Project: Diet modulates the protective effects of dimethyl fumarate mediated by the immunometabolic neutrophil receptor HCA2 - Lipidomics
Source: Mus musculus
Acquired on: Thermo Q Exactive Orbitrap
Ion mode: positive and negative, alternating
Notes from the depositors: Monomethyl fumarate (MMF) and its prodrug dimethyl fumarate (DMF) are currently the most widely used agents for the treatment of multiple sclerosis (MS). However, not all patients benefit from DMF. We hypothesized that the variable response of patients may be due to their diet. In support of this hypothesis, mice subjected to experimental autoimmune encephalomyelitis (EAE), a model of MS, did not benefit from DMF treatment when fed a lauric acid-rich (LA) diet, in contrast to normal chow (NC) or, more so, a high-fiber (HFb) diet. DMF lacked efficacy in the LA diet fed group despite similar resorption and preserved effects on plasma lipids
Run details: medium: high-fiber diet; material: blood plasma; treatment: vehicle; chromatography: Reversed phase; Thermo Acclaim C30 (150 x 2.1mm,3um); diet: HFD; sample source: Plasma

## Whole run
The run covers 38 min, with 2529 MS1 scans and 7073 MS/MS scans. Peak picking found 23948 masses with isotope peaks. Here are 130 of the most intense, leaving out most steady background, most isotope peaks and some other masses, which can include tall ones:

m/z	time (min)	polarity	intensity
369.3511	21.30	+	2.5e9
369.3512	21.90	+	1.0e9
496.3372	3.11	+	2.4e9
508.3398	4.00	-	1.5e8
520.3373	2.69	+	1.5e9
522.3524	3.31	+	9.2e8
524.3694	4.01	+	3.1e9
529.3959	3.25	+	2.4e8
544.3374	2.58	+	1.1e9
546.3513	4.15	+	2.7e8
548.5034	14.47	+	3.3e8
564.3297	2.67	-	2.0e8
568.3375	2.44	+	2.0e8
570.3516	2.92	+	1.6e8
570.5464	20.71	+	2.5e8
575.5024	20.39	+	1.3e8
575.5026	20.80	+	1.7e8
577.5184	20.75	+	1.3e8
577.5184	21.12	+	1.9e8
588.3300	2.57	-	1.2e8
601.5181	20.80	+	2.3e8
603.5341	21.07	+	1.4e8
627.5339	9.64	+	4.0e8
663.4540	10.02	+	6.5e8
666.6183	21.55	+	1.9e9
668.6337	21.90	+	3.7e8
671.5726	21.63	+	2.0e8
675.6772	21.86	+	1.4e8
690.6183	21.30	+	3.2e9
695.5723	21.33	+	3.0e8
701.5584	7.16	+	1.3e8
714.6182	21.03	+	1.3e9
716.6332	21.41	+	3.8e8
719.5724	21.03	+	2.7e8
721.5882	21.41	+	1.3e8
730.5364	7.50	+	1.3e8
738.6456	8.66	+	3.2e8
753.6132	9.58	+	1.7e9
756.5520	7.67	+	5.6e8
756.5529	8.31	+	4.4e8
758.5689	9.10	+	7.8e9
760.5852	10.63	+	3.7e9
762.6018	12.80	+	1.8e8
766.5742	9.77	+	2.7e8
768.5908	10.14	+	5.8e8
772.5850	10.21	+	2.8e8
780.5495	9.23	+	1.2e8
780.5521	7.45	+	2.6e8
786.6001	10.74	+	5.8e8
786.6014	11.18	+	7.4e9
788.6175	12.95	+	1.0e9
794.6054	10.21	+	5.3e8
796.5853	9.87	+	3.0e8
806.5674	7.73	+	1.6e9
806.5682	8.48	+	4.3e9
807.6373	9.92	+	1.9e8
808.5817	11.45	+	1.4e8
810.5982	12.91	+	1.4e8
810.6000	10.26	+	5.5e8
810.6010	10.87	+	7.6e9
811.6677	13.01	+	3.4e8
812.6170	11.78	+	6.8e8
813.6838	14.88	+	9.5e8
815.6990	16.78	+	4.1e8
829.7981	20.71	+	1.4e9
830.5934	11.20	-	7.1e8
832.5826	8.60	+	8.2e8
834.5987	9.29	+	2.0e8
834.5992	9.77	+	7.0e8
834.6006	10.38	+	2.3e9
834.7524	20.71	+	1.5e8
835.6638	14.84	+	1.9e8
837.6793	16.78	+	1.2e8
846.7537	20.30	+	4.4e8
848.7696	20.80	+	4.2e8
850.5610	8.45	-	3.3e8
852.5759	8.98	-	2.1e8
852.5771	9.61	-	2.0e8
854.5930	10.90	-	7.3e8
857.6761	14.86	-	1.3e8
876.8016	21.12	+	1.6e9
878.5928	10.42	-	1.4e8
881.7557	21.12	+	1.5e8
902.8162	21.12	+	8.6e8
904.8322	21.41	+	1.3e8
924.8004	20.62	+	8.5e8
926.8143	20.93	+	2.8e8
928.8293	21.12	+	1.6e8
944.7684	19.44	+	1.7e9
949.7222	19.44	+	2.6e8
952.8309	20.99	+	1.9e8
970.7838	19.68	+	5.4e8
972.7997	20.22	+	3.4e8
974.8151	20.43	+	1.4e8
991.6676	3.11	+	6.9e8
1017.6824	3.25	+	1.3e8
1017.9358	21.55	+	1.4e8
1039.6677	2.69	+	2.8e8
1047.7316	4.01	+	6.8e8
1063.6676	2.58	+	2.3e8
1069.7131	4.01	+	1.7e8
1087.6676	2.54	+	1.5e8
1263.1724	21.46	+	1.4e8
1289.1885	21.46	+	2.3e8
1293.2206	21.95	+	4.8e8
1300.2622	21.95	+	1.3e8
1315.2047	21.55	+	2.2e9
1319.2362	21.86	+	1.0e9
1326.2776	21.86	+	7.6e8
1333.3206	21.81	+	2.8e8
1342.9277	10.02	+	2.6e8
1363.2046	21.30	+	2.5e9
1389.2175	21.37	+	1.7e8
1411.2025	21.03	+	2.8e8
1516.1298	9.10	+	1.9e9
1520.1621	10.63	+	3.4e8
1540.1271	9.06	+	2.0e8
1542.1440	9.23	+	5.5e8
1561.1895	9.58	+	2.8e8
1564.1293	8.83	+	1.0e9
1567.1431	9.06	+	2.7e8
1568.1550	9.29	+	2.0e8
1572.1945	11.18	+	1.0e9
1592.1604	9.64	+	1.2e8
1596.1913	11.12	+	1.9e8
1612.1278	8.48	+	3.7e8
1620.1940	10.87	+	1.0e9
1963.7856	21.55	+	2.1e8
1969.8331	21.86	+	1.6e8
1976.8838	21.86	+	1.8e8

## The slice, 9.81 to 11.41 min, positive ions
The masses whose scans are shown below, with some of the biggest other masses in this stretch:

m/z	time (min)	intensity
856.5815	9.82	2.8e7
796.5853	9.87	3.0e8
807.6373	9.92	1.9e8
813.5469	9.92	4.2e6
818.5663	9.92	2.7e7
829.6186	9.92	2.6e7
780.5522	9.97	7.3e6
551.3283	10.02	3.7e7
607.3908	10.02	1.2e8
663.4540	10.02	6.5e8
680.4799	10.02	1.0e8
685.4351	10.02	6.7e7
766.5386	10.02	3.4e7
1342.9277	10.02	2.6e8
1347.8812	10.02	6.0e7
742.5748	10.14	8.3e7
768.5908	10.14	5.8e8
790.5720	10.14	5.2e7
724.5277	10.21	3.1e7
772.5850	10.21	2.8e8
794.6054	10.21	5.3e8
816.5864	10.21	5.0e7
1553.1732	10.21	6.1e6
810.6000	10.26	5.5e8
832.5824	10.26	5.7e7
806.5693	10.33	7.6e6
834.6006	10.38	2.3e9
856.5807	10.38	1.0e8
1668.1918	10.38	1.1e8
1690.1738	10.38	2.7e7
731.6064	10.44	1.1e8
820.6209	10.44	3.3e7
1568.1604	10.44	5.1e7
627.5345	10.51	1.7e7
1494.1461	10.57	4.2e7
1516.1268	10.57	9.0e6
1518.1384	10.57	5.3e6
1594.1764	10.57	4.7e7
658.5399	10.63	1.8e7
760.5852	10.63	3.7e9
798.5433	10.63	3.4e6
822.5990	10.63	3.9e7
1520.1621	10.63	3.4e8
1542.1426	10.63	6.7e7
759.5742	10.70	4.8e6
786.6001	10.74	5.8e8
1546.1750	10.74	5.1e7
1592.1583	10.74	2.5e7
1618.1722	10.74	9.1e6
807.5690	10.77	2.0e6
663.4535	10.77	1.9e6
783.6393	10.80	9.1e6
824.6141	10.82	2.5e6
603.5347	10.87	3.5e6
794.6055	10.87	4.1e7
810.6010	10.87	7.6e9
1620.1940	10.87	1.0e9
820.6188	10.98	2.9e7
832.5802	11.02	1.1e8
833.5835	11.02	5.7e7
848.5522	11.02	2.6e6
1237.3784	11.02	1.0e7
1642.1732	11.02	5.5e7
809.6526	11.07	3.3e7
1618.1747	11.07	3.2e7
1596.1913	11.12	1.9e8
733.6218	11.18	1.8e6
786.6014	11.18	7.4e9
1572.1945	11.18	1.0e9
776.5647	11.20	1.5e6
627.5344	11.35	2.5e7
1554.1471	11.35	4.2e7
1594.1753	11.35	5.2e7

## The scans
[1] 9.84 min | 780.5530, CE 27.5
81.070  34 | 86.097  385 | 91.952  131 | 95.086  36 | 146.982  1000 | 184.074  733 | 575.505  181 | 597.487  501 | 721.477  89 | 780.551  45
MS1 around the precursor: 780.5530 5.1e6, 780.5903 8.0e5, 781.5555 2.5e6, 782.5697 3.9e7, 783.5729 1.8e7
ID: Likely the lipid PC 34:2 (C42H80NO8P, [M+Na]+). Another ion of the same compound would help confirm this. Estimated probability 0.81.
Annotated peaks:
  780.551: precursor
  721.477: C39H71NaO8P+
  146.982: C2H5NaO4P+
  86.097: C5H12N+

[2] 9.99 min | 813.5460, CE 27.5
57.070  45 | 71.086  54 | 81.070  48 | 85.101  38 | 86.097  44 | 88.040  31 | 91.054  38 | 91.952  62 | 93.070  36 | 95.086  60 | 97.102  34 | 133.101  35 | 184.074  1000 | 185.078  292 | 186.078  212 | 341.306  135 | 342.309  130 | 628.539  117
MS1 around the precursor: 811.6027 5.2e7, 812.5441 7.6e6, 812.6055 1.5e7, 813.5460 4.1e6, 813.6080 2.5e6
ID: Likely the lipid PS 38:4 (C44H78NO10P, [M+H]+). The selected precursor is its M+1 isotope peak. Estimated probability 0.87.

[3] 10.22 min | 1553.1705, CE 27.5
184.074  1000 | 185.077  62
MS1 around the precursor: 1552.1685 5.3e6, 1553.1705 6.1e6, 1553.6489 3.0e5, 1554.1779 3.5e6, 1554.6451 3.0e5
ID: Tentatively CCCCCCCCCCCCCC(=O)NC(COCCC(CCCCCCC)OC(=O)CCCCCCCCCCC)COP(=O)(O)OCCNC(=O)NCCOP(=O)(O)OCC(COCCC(CCCCCCC)OC(=O)CCCCCCCCCCC)NC(=O)CCCCCCCCCCCCC or a related isomer (C83H164N4O17P2, [M+H]+). The selected precursor is its M+1 isotope peak. Estimated probability 0.54.

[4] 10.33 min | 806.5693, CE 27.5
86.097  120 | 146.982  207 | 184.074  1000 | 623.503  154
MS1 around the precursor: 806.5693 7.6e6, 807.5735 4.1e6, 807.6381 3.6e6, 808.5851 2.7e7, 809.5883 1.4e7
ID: Ion formula probably C44H82NNaO8P+. Estimated probability 0.60. Likely class: Glycerophospholipids.
Annotated peaks:
  146.982: C2H5NaO4P+
  86.097: C5H12N+

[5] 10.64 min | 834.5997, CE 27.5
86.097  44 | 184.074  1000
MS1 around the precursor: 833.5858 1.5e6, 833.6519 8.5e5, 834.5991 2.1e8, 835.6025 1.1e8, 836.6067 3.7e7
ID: PC 40:6, C48H84NO8P, [M+H]+; phosphatidylcholine by its class-specific fragments.
Annotated peaks:
  184.074: C5H15NO4P+
  86.097: C5H12N+

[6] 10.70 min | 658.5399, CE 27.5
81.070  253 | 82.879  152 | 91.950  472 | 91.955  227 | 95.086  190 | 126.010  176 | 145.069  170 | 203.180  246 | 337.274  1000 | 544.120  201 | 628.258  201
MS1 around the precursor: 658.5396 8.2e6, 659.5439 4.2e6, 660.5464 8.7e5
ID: Ion formula probably C41H72NO5+.
Annotated peaks:
  337.274: C21H37O3+
  203.180: C15H23+
  95.086: C7H11+
  81.070: C6H9+

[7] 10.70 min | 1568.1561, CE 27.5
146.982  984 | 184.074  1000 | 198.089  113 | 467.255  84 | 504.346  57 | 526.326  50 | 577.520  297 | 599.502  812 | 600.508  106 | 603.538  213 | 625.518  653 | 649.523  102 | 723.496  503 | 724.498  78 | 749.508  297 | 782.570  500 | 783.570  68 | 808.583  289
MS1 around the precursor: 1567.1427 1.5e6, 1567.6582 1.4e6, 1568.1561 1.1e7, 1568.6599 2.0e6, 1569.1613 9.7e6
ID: Ion formula probably C88H165N2O16P2+. Another ion of the same compound would help confirm this. Much of the strong signal is not assigned to this ion.

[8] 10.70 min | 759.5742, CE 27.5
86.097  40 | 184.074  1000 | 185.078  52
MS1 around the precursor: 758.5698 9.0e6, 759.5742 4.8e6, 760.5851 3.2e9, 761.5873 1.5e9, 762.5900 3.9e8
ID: Lipid PC 34:2 (C42H80NO8P, [M+H]+); chains and positions are not fixed. The selected precursor is its M+1 isotope peak. Estimated probability 0.91.

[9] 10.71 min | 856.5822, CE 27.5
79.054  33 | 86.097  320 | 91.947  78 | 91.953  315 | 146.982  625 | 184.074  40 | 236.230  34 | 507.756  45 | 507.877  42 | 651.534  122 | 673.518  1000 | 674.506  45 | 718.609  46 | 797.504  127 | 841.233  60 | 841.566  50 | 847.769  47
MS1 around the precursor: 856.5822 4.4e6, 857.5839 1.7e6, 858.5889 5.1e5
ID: Elutes with scan 5, and together they fit one molecule, C48H84NO8P, as [M+H]+ there and [M+Na]+ here. Lipid PC 40:6 (C48H84NO8P, [M+Na]+); chains and positions are not fixed. Another ion of the same compound would help confirm this. Estimated probability 0.91.
Annotated peaks:
  146.982: C2H5NaO4P+
  86.097: C5H12N+

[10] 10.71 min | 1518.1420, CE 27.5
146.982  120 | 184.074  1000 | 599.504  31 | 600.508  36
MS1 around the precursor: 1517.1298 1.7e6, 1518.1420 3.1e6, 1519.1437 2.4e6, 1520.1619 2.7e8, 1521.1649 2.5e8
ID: Likely the lipid PC 33:0 (C41H82NO8P, [2M+Na]+). Another ion of the same compound would help confirm this. Estimated probability 0.72.

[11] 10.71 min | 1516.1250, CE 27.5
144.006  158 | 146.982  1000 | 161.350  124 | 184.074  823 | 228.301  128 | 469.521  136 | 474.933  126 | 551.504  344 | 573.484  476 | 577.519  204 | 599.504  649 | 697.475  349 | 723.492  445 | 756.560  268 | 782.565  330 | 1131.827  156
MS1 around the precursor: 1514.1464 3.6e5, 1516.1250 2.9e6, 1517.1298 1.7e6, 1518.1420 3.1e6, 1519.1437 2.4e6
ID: Ion formula C84H161N2O16P2+; adduct and structure open. Another ion of the same compound would help confirm this. Much of the strong signal is not assigned to this ion.

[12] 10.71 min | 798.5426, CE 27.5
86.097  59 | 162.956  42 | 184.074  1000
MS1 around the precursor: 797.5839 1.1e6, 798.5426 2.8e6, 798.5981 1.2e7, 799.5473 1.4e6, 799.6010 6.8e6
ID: C42H82KNO8P+; most likely C42H82NO8P as [M+K]+. No structure assigned. Estimated probability 0.83. Likely class: Glycerophospholipids. This scan alone may not settle the call. The spectrum may be mixed.
Annotated peaks:
  162.956: C2H5KO4P+
  86.097: C5H12N+

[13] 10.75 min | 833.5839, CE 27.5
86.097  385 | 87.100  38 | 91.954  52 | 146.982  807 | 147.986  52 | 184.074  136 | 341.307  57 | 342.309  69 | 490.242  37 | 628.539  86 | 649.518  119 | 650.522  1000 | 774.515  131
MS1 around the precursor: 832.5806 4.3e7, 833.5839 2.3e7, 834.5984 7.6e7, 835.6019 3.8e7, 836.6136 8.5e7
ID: Likely the lipid PC 38:4 (C46H84NO8P, [M+Na]+). The selected precursor is its M+1 isotope peak. Estimated probability 0.88.

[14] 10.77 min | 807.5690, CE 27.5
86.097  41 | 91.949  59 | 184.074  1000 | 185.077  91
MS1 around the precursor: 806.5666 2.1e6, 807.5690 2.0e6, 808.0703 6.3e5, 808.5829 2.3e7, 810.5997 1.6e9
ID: Likely the lipid PC 38:6 (C46H80NO8P, [M+H]+). The selected precursor is its M+1 isotope peak. Estimated probability 0.87.

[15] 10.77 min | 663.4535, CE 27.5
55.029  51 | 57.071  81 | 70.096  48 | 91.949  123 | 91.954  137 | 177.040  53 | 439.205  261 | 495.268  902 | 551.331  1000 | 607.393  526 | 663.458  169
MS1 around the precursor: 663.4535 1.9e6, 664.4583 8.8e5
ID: [M+H]+ of C42H63O4P; probably Tris(2,4-di-tert-butylphenyl)phosphate, CC(C)(C)c1ccc(OP(=O)(Oc2ccc(C(C)(C)C)cc2C(C)(C)C)Oc2ccc(C(C)(C)C)cc2C(C)(C)C)c(C(C)(C)C)c1 or a near isomer. Estimated probability 0.74.
Annotated peaks:
  663.458: precursor
  607.393: C38H56O4P+
  551.331: C34H48O4P+
  495.268: C30H40O4P+
  439.205: C26H32O4P+
  57.071: C4H9+
Possible structures for C42H63O4P [M+H]+ (probability):
  Tris(2,4-di-tert-butylphenyl)phosphate, CC(C)(C)c1ccc(OP(=O)(Oc2ccc(C(C)(C)C)cc2C(C)(C)C)Oc2ccc(C(C)(C)C)cc2C(C)(C)C)c(C(C)(C)C)c1 (0.39)
  tris(3,5-ditert-butylphenyl) phosphate, CC(C)(C)c1cc(OP(=O)(Oc2cc(C(C)(C)C)cc(C(C)(C)C)c2)Oc2cc(C(C)(C)C)cc(C(C)(C)C)c2)cc(C(C)(C)C)c1 (0.04)
  none of these (0.57)

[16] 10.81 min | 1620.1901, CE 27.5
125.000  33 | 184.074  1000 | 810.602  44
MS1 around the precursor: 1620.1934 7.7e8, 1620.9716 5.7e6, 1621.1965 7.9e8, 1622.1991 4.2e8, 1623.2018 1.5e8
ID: Lipid PC 38:4 (C46H84NO8P, [2M+H]+); chains and positions are not fixed. Another ion of the same compound would help confirm this. Estimated probability 0.91.
Annotated peaks:
  184.074: C5H15NO4P+

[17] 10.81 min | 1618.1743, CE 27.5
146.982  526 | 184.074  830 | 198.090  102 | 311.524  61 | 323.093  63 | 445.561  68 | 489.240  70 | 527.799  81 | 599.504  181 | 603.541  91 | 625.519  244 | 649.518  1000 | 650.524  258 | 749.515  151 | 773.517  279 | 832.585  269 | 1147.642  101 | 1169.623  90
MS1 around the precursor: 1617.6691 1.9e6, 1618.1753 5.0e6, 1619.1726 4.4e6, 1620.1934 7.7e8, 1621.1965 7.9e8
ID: Ion formula C90H168N2NaO16P2+; adduct and structure open. Another ion of the same compound would help confirm this. Much of the strong signal is not assigned to this ion.

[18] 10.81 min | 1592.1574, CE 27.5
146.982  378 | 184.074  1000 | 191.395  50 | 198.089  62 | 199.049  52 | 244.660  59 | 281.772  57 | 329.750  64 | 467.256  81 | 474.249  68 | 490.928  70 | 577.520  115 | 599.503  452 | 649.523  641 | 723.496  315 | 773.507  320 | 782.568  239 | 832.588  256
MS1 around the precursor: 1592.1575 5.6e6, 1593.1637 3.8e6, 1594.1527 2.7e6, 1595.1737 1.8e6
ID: Ion formula probably C90H165N2O16P2+. Another ion of the same compound would help confirm this. Much of the strong signal is not assigned to this ion.

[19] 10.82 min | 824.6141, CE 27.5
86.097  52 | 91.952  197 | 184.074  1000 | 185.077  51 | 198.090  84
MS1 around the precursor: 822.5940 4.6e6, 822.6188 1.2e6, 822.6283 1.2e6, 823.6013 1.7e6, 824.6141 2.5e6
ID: Ion formula probably C47H87NO8P+. Estimated probability 0.89. Likely class: Glycerophospholipids.
Annotated peaks:
  198.090: C6H17NO4P+
  184.074: C5H15NO4P+
  86.097: C5H12N+

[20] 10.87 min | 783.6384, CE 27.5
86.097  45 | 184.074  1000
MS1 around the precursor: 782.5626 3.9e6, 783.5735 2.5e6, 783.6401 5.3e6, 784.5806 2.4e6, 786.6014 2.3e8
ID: Likely the lipid SM 40:3;O2 (C45H87N2O6P, [M+H]+). This scan alone may not settle the call. Estimated probability 0.90.
Annotated peaks:
  184.074: C5H15NO4P+
  86.097: C5H12N+

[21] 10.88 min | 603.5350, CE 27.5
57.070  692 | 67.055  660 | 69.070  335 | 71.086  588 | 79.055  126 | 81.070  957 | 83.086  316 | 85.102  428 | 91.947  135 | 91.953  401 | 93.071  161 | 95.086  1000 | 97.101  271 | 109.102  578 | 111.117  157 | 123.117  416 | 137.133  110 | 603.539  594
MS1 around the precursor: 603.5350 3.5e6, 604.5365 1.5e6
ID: Ion formula probably C39H71O4+.
Annotated peaks:
  603.539: precursor
  137.133: C10H17+
  123.117: C9H15+
  111.117: C8H15+
  109.102: C8H13+
  97.101: C7H13+
  95.086: C7H11+
  93.071: C7H9+
  85.102: C6H13+
  83.086: C6H11+
  81.070: C6H9+
  79.055: C6H7+
  71.086: C5H11+
  69.070: C5H9+
  67.055: C5H7+
  57.070: C4H9+

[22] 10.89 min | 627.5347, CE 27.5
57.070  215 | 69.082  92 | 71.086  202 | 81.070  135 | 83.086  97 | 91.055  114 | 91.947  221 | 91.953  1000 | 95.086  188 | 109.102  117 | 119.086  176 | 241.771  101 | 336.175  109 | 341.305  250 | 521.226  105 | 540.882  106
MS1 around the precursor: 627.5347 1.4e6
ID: Ion formula probably C41H71O4+. This scan alone may not settle the call. Much of the strong signal is not assigned to this ion.

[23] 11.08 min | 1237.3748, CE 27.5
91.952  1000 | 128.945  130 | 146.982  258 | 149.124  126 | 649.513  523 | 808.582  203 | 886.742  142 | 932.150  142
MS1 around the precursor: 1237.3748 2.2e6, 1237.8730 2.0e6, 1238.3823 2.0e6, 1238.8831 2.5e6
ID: Reads as multiply charged ion. Another ion of the same compound would help confirm this. Estimated probability 0.90.

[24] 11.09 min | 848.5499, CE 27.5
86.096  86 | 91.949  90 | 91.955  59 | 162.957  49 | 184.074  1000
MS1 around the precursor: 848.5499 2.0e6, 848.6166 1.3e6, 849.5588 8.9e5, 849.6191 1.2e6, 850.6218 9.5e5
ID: Likely the lipid PC 38:4 (C46H84NO8P, [M+K]+). Another ion of the same compound would help confirm this. Estimated probability 0.73.
Annotated peaks:
  162.957: C2H5KO4P+
  86.096: C5H12N+

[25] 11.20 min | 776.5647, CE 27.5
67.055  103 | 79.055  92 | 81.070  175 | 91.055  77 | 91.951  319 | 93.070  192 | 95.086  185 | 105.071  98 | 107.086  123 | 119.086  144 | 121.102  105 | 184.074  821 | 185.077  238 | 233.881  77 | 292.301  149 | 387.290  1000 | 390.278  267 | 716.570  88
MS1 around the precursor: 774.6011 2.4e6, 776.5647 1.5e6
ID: C45H79NO7P+; most likely C45H78NO7P as [M+H]+. No structure assigned. Estimated probability 0.93.
Annotated peaks:
  387.290: C25H39O3+
  292.301: C20H38N+
  184.074: C5H15NO4P+
  121.102: C9H13+
  119.086: C9H11+
  107.086: C8H11+
  105.071: C8H9+
  95.086: C7H11+
  93.070: C7H9+
  91.055: C7H7+
  81.070: C6H9+
  79.055: C6H7+
  67.055: C5H7+

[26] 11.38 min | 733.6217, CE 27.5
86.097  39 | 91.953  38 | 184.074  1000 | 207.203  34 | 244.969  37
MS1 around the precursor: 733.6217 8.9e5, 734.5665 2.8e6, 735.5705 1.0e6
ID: Lipid: SM 36:0;O2 (C41H85N2O6P, [M+H]+).
Annotated peaks:
  184.074: C5H15NO4P+

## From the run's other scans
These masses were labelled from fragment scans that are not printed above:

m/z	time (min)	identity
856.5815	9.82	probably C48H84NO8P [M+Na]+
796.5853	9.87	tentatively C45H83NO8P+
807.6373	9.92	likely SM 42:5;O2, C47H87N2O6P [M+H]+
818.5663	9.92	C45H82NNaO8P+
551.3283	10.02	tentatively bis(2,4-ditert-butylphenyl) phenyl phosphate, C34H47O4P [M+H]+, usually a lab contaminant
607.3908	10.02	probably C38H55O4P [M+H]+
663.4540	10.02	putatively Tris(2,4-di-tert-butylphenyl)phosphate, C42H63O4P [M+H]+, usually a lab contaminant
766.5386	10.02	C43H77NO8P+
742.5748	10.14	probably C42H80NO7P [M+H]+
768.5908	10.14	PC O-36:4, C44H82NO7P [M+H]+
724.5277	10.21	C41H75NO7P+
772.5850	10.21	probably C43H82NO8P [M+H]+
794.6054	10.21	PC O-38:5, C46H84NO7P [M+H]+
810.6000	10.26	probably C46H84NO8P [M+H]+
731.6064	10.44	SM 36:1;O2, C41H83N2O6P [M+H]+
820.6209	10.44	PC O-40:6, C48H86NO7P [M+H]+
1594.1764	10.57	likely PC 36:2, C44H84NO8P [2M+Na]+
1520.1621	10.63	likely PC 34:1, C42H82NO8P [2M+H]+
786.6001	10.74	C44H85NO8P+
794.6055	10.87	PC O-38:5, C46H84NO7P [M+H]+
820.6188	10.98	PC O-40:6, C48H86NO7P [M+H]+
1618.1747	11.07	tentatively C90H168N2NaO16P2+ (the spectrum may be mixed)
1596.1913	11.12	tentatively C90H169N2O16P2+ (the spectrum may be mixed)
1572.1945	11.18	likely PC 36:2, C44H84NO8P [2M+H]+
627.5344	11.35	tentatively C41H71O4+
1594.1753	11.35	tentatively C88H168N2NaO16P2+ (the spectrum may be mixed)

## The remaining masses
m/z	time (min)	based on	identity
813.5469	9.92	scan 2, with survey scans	probably an isotope peak of 812.5444
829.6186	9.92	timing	probably [M+Na]+ of the molecule that gives 807.6373 (likely SM 42:5;O2)
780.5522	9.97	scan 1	likely PC 34:2, C42H80NO8P [M+Na]+
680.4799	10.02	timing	probably [M+NH4]+ of the molecule that gives 663.4540 (putatively Tris(2,4-di-tert-butylphenyl)phosphate), usually a lab contaminant
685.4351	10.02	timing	probably [M+Na]+ of the molecule that gives 663.4540 (putatively Tris(2,4-di-tert-butylphenyl)phosphate), usually a lab contaminant
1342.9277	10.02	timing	probably [2M+NH4]+ of the molecule that gives 663.4540 (putatively Tris(2,4-di-tert-butylphenyl)phosphate), usually a lab contaminant
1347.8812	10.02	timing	probably [2M+Na]+ of the molecule that gives 663.4540 (putatively Tris(2,4-di-tert-butylphenyl)phosphate), usually a lab contaminant
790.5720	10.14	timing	probably [M+Na]+ of the molecule that gives 768.5908 (PC O-36:4)
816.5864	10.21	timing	probably [M+Na]+ of the molecule that gives 794.6054 (PC O-38:5)
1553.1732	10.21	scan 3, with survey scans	probably an isotope peak of 1552.1692
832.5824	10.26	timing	probably [M+Na]+ of the molecule that gives 810.6000 (C46H84NO8P)
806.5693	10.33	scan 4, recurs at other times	tentatively C44H82NNaO8P+ (perhaps background, or a peak's tail)
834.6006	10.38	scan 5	PC 40:6, C48H84NO8P [M+H]+
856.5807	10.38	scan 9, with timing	probably [M+Na]+ of the molecule that gives 834.6006 (PC 40:6)
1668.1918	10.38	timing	probably [2M+H]+ of the molecule that gives 834.6006 (PC 40:6)
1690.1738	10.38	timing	probably [2M+Na]+ of the molecule that gives 834.6006 (PC 40:6)
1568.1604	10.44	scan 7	tentatively C88H165N2O16P2+ (the spectrum may be mixed)
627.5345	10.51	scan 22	tentatively C41H71O4+ (the spectrum may be mixed)
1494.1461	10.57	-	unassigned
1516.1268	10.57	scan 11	probably C84H161N2O16P2+ (the spectrum may be mixed)
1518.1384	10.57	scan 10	likely PC 33:0, C41H82NO8P [2M+Na]+
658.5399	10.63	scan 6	tentatively C41H72NO5+
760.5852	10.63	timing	probably [M+H]+ of the molecule that gives 1520.1621 (likely PC 34:1)
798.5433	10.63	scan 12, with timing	probably [M+K]+ of the molecule that gives 1520.1621 (likely PC 34:1)
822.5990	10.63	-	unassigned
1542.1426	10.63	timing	probably [2M+Na]+ of the molecule that gives 1520.1621 (likely PC 34:1)
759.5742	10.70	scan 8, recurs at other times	perhaps an isotope peak of C42H81NO8P+ (perhaps background, or a peak's tail)
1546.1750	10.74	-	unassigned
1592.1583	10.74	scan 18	tentatively C90H165N2O16P2+ (the spectrum may be mixed)
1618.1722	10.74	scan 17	probably C90H168N2NaO16P2+ (the spectrum may be mixed)
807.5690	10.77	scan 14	perhaps an isotope peak of C46H81NO8P+
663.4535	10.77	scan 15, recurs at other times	likely Tris(2,4-di-tert-butylphenyl)phosphate or an isomer, C42H63O4P [M+H]+, usually a lab contaminant (perhaps background, or a peak's tail)
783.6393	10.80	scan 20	likely SM 40:3;O2, C45H87N2O6P [M+H]+
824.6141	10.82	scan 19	tentatively C47H87NO8P+
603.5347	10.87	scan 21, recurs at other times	tentatively C39H71O4+ (perhaps background, or a peak's tail)
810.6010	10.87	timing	probably [M+H]+ of the molecule that gives 1620.1940 (likely PC 38:4)
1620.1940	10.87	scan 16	likely PC 38:4, C46H84NO8P [2M+H]+
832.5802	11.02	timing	probably [M+Na]+ of the molecule that gives 848.5522 (likely PC 38:4)
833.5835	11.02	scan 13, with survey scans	probably an isotope peak of 832.5802
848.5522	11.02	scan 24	likely PC 38:4, C46H84NO8P [M+K]+
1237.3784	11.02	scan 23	probably a multiply charged ion
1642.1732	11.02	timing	probably [2M+Na]+ of the molecule that gives 848.5522 (likely PC 38:4)
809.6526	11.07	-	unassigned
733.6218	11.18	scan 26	SM 36:0;O2, C41H85N2O6P [M+H]+
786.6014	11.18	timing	probably [M+H]+ of the molecule that gives 1572.1945 (likely PC 36:2)
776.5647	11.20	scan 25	probably C45H78NO7P [M+H]+
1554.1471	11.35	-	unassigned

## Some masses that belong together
- At 9.92 min, 2 masses probably come from one molecule, likely SM 42:5;O2 (C47H87N2O6P): 807.6373 [M+H]+ and 829.6186 [M+Na]+.
- At 10.02 min, 5 masses probably come from one molecule, putatively Tris(2,4-di-tert-butylphenyl)phosphate (C42H63O4P), usually a lab contaminant: 663.4540 [M+H]+, 685.4351 [M+Na]+, 680.4799 [M+NH4]+, 1347.8812 [2M+Na]+ and 1342.9277 [2M+NH4]+.
- At 10.14 min, 2 masses probably come from one molecule, PC O-36:4 (C44H82NO7P): 768.5908 [M+H]+ and 790.5720 [M+Na]+.
- At 10.21 min, 2 masses probably come from one molecule, PC O-38:5 (C46H84NO7P): 794.6054 [M+H]+ and 816.5864 [M+Na]+.
- At 10.26 min, 2 masses probably come from one molecule, C46H84NO8P: 810.6000 [M+H]+ and 832.5824 [M+Na]+.
- At 10.38 min, 4 masses probably come from one molecule, PC 40:6 (C48H84NO8P): 834.6006 [M+H]+, 856.5807 [M+Na]+, 1668.1918 [2M+H]+ and 1690.1738 [2M+Na]+.
- At 10.63 min, 4 masses probably come from one molecule, likely PC 34:1 (C42H82NO8P): 1520.1621 [2M+H]+, 760.5852 [M+H]+, 798.5433 [M+K]+ and 1542.1426 [2M+Na]+.
- At 10.87 min, 2 masses probably come from one molecule, likely PC 38:4 (C46H84NO8P): 1620.1940 [2M+H]+ and 810.6010 [M+H]+.
- At 11.02 min, 3 masses probably come from one molecule, likely PC 38:4 (C46H84NO8P): 848.5522 [M+K]+, 832.5802 [M+Na]+ and 1642.1732 [2M+Na]+.
- At 11.18 min, 2 masses probably come from one molecule, likely PC 36:2 (C44H84NO8P): 1572.1945 [2M+H]+ and 786.6014 [M+H]+.